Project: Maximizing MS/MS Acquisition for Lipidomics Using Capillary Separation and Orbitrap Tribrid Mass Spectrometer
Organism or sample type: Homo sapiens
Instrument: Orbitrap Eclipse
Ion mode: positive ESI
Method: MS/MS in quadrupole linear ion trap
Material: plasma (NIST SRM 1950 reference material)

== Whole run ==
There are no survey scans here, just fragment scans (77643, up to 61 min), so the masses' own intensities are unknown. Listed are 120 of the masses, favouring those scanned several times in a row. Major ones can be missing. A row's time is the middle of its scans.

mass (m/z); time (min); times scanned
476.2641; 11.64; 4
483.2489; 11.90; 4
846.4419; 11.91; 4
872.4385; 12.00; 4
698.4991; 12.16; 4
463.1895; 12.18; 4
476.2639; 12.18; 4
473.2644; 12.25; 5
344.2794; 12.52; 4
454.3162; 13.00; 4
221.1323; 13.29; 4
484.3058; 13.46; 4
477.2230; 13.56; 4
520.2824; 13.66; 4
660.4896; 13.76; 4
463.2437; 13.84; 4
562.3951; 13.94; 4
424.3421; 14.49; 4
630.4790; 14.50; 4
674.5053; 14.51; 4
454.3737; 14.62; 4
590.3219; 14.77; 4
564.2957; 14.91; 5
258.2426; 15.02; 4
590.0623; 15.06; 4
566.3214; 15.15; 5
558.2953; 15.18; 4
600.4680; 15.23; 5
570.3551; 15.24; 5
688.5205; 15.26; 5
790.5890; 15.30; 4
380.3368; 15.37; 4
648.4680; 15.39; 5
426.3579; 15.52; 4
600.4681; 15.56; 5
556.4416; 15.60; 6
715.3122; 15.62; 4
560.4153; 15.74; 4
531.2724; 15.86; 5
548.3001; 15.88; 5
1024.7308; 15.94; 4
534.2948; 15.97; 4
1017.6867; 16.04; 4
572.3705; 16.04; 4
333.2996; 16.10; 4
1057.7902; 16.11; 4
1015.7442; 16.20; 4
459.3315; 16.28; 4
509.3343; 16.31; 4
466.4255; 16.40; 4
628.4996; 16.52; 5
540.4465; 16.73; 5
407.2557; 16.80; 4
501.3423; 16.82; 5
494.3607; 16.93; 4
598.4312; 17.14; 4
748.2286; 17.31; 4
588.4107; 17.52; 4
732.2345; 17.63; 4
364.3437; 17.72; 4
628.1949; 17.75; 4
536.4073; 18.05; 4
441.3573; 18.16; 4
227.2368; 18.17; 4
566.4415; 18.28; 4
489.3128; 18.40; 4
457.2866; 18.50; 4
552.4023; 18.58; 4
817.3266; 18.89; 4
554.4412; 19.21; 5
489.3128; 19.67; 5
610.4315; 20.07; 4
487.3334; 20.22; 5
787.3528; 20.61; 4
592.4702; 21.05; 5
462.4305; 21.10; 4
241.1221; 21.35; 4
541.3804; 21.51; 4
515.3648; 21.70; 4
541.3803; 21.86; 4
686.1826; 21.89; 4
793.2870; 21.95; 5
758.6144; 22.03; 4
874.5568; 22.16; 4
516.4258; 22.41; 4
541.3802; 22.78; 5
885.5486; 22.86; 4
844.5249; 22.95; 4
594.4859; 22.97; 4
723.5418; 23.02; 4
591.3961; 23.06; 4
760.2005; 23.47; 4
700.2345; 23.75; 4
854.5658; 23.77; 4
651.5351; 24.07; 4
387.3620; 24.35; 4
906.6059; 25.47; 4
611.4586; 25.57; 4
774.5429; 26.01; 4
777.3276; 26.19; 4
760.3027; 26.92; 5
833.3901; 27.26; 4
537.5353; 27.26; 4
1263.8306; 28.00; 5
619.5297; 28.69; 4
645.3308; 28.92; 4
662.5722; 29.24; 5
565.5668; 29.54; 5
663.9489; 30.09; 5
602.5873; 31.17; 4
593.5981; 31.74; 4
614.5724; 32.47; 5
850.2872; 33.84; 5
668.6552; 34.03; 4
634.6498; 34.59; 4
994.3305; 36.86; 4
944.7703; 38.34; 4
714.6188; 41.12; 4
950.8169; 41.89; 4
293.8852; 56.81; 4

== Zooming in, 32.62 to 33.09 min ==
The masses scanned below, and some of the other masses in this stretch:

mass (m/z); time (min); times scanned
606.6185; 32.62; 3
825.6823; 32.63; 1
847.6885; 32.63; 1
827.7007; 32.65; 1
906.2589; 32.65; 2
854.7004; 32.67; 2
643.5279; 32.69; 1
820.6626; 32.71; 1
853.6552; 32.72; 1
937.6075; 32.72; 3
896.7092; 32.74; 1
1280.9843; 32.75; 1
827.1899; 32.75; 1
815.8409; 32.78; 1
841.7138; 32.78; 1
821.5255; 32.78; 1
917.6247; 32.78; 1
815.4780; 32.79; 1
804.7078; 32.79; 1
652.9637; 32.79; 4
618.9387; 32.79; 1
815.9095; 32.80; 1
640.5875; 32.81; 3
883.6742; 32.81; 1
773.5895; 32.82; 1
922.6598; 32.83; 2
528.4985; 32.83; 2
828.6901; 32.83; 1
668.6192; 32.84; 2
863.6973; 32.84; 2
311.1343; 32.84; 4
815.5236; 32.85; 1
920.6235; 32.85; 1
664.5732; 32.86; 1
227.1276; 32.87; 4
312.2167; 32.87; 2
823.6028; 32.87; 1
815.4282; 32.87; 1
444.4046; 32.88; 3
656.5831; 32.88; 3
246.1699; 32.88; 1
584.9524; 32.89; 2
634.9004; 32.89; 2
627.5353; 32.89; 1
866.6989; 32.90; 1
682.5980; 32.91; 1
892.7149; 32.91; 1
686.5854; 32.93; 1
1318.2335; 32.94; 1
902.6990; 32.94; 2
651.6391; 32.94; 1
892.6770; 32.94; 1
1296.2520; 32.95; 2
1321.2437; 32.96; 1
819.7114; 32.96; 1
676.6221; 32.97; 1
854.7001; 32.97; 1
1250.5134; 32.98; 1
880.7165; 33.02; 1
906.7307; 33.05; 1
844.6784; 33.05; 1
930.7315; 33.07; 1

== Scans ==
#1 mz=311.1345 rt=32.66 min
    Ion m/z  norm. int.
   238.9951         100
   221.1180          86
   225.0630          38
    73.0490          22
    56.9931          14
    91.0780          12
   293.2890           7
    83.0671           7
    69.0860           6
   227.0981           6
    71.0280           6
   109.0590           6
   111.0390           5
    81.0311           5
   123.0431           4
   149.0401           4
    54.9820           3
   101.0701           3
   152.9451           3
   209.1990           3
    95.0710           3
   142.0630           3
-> Reads as siloxane background ion. This scan alone may not settle the call. (p = 0.93)

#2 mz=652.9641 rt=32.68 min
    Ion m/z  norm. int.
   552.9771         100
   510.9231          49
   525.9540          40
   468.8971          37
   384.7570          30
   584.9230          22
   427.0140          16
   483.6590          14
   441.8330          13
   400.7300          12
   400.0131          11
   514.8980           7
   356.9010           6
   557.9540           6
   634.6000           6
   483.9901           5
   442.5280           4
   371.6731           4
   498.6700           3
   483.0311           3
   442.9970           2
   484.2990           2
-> Reads as inorganic or metal-containing ion. (p = 0.65)

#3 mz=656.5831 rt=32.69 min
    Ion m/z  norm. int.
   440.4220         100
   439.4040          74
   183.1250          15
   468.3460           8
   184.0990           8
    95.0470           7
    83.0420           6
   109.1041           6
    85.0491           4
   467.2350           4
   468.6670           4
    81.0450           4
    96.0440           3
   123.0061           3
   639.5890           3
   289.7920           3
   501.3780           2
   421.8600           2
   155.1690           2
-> Tentative composition C39H78NO6+.

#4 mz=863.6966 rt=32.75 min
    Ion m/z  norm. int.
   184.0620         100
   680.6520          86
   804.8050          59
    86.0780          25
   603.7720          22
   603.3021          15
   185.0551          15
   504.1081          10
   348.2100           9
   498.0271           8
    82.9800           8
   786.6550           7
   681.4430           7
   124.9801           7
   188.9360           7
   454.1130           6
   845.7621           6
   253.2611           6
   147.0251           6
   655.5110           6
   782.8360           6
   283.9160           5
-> Ion formula C49H97N2NaO6P+; adduct and structure open. This scan alone may not settle the call.

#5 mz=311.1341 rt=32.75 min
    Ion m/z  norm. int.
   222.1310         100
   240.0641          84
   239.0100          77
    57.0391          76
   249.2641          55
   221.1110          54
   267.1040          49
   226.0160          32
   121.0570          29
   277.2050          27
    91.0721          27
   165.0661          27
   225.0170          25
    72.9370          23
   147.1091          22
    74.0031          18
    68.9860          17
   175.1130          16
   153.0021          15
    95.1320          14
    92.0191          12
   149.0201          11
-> Reads as siloxane background ion. This scan alone may not settle the call. (p = 0.93)

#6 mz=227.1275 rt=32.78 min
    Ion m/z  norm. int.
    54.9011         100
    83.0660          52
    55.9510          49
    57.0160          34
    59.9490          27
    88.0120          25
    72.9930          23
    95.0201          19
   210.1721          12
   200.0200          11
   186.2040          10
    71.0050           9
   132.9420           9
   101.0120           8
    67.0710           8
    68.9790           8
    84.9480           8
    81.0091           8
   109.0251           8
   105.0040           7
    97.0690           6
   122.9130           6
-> Ion formula C12H19O4+; adduct and structure open. This scan alone may not settle the call. Some main peaks are unassigned, so the spectrum may be mixed.

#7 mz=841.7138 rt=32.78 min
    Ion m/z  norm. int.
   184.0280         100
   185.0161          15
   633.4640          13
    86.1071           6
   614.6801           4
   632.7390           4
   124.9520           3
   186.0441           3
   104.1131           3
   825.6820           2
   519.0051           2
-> Probably SM 44:2;O2, C49H97N2O6P, as [M+H]+. This scan alone may not settle the call. (p = 0.83).
Peak formulas, by exact mass: 184.0280 C8H9O3P+•

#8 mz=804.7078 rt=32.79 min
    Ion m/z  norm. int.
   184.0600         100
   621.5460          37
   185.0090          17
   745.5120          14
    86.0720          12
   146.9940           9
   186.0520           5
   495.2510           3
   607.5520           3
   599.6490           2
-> Tentative composition C50H94NO6+. (p = 0.69).
Peak formulas, by exact mass: 184.0600 C8H10NO4+

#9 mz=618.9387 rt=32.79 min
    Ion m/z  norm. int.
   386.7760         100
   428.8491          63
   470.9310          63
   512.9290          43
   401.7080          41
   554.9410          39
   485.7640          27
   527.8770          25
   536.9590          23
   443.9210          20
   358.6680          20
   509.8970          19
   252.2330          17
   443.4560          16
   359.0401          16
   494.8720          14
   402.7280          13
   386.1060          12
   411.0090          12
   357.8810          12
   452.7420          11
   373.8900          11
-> Reads as inorganic or metal-containing ion. (p = 0.65)

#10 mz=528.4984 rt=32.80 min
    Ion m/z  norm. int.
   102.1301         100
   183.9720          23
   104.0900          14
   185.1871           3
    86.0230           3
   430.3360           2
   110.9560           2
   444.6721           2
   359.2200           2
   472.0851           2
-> Tentative composition C32H66NO4+. This scan alone may not settle the call. Some main peaks are unassigned, so the spectrum may be mixed.

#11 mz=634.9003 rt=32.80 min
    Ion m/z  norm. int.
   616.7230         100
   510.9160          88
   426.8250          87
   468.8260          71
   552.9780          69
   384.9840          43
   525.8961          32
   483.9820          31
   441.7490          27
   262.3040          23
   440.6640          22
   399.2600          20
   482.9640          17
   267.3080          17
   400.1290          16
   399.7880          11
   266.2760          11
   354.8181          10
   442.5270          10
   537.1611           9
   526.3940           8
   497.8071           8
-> Reads as inorganic or metal-containing ion. (p = 0.65)

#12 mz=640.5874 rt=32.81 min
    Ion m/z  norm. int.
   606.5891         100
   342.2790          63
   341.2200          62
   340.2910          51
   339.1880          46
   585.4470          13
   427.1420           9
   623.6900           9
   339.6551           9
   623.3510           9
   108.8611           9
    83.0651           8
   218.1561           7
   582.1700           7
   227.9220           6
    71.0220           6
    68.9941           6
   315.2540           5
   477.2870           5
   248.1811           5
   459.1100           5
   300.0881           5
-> Tentative composition C39H78NO5+. Some main peaks are unassigned, so the spectrum may be mixed.

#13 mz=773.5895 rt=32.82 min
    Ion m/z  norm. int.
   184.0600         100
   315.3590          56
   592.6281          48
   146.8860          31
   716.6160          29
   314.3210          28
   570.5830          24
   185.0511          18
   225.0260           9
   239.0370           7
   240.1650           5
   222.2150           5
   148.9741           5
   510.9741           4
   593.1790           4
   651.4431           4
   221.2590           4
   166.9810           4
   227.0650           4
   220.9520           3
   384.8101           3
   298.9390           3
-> Tentative composition C43H83NO8P+. What was isolated is the M+1 isotope of that ion.

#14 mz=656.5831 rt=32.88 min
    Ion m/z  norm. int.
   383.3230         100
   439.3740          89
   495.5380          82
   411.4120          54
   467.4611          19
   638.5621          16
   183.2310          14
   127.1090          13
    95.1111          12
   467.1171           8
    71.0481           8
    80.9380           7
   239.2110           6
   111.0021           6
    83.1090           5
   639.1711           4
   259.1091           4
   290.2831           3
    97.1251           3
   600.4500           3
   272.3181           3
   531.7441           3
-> triacylglycerol; TG 36:0; C39H74O6; [M+NH4]+.
Peak formulas, by exact mass: 71.0481 C4H7O+

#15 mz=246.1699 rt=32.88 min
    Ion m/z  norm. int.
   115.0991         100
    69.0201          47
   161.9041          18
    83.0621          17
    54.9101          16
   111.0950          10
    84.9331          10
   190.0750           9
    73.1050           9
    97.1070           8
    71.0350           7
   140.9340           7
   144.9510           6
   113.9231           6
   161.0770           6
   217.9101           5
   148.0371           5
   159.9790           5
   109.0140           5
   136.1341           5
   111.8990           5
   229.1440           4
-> Ion formula C12H24NO4+; adduct and structure open. (p = 0.98)

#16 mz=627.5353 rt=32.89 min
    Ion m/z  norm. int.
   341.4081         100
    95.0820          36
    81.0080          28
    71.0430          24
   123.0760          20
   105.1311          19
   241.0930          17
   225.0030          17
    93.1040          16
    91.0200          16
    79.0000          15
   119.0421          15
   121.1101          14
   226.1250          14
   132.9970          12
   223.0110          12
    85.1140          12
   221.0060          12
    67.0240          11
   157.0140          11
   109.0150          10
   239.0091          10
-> Tentative composition C41H71O4+.

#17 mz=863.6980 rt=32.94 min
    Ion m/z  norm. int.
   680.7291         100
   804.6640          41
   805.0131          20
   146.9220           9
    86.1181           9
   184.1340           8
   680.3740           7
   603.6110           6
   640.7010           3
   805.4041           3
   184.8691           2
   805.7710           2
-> Comes out with scan 7, and together they fit one molecule, C49H97N2O6P, as [M+H]+ there and [M+Na]+ here. Probably SM 44:2;O2, C49H97N2O6P, as [M+Na]+. Another ion of the same compound would help confirm this. (p = 0.72)

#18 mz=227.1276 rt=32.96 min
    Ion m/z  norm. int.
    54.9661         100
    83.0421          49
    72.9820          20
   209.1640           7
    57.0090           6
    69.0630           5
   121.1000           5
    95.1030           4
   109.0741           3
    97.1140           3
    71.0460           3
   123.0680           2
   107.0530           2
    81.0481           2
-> Ion formula C12H19O4+; adduct and structure open. This scan alone may not settle the call. Some main peaks are unassigned, so the spectrum may be mixed.

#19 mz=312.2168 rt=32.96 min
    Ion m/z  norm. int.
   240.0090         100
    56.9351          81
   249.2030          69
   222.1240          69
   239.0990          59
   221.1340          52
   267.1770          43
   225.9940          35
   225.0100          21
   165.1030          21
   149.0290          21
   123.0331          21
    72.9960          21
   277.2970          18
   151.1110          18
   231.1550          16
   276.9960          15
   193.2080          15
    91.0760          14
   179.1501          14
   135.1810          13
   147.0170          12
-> Tentative composition C17H30NO4+. Some main peaks are unassigned, so the spectrum may be mixed.

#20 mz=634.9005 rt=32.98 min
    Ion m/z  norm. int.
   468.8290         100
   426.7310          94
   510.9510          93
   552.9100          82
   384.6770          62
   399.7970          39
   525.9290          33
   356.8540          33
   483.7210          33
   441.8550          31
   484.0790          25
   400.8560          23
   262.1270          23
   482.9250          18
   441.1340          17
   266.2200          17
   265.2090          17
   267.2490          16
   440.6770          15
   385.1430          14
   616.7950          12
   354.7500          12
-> Reads as inorganic or metal-containing ion. (p = 0.65)

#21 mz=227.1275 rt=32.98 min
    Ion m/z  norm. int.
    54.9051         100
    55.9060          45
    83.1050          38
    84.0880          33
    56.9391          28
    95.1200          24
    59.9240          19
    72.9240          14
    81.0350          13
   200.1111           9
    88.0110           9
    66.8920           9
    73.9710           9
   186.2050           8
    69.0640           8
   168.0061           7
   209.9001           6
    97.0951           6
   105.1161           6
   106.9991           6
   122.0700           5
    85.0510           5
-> Ion formula C12H19O4+; adduct and structure open. This scan alone may not settle the call. Some main peaks are unassigned, so the spectrum may be mixed.

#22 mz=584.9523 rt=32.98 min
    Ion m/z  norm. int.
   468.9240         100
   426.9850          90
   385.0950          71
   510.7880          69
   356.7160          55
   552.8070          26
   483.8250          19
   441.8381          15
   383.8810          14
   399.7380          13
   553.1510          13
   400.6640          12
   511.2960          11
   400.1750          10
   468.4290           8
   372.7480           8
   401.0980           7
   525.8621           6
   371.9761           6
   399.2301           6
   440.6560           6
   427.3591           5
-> Reads as inorganic or metal-containing ion. (p = 0.65)

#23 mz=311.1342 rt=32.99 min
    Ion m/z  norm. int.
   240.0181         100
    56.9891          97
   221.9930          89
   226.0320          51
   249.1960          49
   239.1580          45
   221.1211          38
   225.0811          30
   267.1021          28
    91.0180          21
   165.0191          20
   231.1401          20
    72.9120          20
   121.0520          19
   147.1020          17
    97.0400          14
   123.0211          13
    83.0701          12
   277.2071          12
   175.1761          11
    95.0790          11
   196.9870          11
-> Reads as siloxane background ion. This scan alone may not settle the call. (p = 0.93)

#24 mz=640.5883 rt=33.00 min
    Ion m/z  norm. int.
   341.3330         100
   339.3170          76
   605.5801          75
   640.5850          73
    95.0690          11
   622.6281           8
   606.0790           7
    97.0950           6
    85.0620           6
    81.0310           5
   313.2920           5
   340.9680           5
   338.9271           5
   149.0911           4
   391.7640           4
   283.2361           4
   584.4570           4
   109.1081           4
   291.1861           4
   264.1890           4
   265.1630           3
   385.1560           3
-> Tentative composition C39H78NO5+. This scan alone may not settle the call. Some main peaks are unassigned, so the spectrum may be mixed.

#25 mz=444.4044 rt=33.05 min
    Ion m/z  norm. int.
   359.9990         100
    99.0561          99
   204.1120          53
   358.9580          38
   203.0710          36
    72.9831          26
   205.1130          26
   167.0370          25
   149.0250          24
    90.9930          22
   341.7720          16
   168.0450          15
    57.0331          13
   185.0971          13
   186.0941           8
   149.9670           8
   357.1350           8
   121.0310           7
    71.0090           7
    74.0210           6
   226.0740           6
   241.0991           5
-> Tentative composition C26H54NO4+. Some main peaks are unassigned, so the spectrum may be mixed.

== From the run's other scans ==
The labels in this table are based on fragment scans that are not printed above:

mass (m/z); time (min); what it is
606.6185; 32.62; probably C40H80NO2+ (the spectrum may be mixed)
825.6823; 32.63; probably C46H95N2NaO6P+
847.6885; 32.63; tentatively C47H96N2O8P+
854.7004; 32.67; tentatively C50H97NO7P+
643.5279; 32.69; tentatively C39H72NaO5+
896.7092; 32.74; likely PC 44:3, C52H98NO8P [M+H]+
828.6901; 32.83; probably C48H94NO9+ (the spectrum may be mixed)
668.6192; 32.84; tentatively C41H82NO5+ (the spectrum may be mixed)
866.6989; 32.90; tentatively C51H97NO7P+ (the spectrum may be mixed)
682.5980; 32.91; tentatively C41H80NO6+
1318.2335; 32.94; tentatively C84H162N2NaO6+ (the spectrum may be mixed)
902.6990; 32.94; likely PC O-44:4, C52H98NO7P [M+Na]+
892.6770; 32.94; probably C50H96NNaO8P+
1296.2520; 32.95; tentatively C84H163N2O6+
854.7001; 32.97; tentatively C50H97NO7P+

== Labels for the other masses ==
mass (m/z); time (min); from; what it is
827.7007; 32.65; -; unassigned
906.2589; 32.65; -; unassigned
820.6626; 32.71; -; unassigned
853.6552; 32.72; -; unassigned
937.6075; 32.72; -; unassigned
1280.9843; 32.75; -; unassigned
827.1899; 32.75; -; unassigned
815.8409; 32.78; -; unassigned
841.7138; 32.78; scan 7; likely SM 44:2;O2, C49H97N2O6P [M+H]+
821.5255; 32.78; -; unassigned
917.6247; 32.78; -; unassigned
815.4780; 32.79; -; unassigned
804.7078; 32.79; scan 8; tentatively C50H94NO6+
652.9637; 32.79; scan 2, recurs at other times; probably an inorganic or metal-containing ion (perhaps background, or a peak's tail)
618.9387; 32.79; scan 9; probably an inorganic or metal-containing ion
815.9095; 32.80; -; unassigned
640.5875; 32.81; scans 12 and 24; tentatively C39H78NO5+ (the spectrum may be mixed)
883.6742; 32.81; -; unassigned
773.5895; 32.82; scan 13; perhaps an isotope peak of C43H83NO8P+
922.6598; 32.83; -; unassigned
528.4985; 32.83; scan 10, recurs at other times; tentatively C32H66NO4+ (the spectrum may be mixed) (perhaps background, or a peak's tail)
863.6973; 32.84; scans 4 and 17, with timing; probably [M+Na]+ of the molecule that gives 841.7138 (likely SM 44:2;O2)
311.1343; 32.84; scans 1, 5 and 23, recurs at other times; probably a siloxane background ion (perhaps background, or a peak's tail)
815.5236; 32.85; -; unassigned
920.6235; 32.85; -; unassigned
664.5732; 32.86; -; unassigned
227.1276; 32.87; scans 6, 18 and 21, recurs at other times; probably C12H19O4+ (the spectrum may be mixed) (perhaps background, or a peak's tail)
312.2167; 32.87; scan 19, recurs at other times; tentatively C17H30NO4+ (the spectrum may be mixed) (perhaps background, or a peak's tail)
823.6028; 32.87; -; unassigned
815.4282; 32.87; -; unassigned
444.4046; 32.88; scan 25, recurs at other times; tentatively C26H54NO4+ (the spectrum may be mixed) (perhaps background, or a peak's tail)
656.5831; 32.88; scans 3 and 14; TG 36:0, C39H74O6 [M+NH4]+
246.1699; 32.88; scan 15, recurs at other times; C12H24NO4+ (perhaps background, or a peak's tail)
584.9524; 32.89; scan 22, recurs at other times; probably an inorganic or metal-containing ion (perhaps background, or a peak's tail)
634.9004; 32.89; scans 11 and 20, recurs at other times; probably an inorganic or metal-containing ion (perhaps background, or a peak's tail)
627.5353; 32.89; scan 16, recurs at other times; tentatively C41H71O4+ (perhaps background, or a peak's tail)
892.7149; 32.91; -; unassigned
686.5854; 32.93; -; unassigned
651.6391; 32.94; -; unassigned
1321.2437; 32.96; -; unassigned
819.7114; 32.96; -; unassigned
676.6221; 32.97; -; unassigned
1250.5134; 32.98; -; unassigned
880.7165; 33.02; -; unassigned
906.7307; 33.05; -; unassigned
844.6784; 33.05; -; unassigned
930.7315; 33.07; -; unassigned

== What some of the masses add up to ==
- At 32.78 min, 2 masses probably come from one molecule, likely SM 44:2;O2 (C49H97N2O6P): 841.7138 [M+H]+ and 863.6973 [M+Na]+.